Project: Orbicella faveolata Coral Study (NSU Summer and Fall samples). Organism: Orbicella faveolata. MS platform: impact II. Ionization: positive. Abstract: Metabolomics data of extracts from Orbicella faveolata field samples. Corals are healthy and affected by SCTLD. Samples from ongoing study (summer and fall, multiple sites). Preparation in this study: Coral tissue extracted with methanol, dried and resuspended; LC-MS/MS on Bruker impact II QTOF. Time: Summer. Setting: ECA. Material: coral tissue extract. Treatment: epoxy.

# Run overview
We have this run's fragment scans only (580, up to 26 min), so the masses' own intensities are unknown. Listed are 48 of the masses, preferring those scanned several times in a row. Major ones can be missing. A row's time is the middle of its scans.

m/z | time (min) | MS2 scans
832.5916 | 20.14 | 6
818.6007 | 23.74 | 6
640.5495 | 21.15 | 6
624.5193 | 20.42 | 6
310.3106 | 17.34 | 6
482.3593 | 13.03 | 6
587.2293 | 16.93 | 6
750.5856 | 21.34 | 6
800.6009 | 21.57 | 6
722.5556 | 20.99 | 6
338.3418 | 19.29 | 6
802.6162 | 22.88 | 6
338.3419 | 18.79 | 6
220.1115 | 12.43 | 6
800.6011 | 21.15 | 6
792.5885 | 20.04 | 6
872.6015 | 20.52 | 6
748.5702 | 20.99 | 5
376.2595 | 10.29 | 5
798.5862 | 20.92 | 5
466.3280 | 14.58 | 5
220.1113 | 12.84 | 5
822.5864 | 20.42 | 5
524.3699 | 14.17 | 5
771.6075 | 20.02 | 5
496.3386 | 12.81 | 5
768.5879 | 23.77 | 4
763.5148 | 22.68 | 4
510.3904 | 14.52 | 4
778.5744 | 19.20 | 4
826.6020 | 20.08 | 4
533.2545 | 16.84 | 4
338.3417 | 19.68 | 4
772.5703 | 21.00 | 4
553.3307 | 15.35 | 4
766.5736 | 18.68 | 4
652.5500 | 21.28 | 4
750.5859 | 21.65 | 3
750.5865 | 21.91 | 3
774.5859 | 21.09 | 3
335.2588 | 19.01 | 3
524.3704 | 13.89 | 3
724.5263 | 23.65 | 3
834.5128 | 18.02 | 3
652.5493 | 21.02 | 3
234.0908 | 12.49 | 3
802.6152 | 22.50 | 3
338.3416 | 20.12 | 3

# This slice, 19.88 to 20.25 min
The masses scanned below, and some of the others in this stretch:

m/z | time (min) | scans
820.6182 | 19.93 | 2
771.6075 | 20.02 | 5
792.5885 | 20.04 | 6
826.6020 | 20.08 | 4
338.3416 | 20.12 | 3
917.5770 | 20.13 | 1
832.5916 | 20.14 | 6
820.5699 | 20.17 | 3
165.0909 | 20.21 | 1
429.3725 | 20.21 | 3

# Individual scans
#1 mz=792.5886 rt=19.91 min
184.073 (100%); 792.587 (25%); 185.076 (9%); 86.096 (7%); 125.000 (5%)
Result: Lipid: PC O-38:6 (C46H82NO7P, [M+H]+). Only the total of carbons and double bonds is known.
Assigned peaks:
- 86.096 = C5H12N+
- 125.000 = C2H6O4P+
- 792.587 = C46H83NO7P+ precursor

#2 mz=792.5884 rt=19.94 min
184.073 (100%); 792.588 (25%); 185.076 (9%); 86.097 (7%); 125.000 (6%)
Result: ether phosphatidylcholine; PC O-38:6; C46H82NO7P; [M+H]+.
Assigned peaks:
- 86.097 = C5H12N+
- 125.000 = C2H6O4P+
- 792.588 = C46H83NO7P+ precursor

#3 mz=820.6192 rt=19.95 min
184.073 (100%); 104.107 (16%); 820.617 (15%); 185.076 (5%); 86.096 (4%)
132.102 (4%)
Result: Level 3: PC O-40:6 | C48H86NO7P | [M+H]+. Sum composition; the individual chains are not resolved.
Assigned peaks:
- 86.096 = C5H12N+
- 104.107 = C5H14NO+
- 132.102 = C6H14NO2+
- 820.617 = C48H87NO7P+ precursor

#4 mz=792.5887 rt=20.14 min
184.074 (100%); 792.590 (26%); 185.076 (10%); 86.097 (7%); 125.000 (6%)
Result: ether phosphatidylcholine; PC O-38:6; C46H82NO7P; [M+H]+. Only the total of carbons and double bonds is known.
Assigned peaks:
- 86.097 = C5H12N+
- 125.000 = C2H6O4P+
- 792.590 = C46H83NO7P+ precursor

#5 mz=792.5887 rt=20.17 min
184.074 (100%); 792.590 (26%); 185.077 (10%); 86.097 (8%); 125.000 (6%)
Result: [M+H]+ of PC O-38:6, C46H82NO7P (rule-based lipid annotation).
Assigned peaks:
- 86.097 = C5H12N+
- 125.000 = C2H6O4P+
- 792.590 = C46H83NO7P+ precursor

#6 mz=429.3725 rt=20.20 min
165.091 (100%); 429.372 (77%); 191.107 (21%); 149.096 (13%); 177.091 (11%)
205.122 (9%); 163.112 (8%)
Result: Ion formula C29H49O2+; adduct and structure open. Likely class: Prenol lipids.
Assigned peaks:
- 149.096 = C10H13O+
- 163.112 = C11H15O+
- 165.091 = C10H13O2+
- 177.091 = C11H13O2+
- 191.107 = C12H15O2+
- 205.122 = C13H17O2+
- 429.372 = C29H49O2+ precursor

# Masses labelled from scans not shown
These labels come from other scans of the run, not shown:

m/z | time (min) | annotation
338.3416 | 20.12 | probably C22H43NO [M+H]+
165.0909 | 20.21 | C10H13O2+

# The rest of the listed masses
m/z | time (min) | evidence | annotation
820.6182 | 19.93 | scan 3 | PC O-40:6, C48H86NO7P [M+H]+
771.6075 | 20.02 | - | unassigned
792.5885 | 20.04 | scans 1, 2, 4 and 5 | PC O-38:6, C46H82NO7P [M+H]+
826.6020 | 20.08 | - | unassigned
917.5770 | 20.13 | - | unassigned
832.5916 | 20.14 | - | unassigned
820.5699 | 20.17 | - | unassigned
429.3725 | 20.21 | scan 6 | C29H49O2+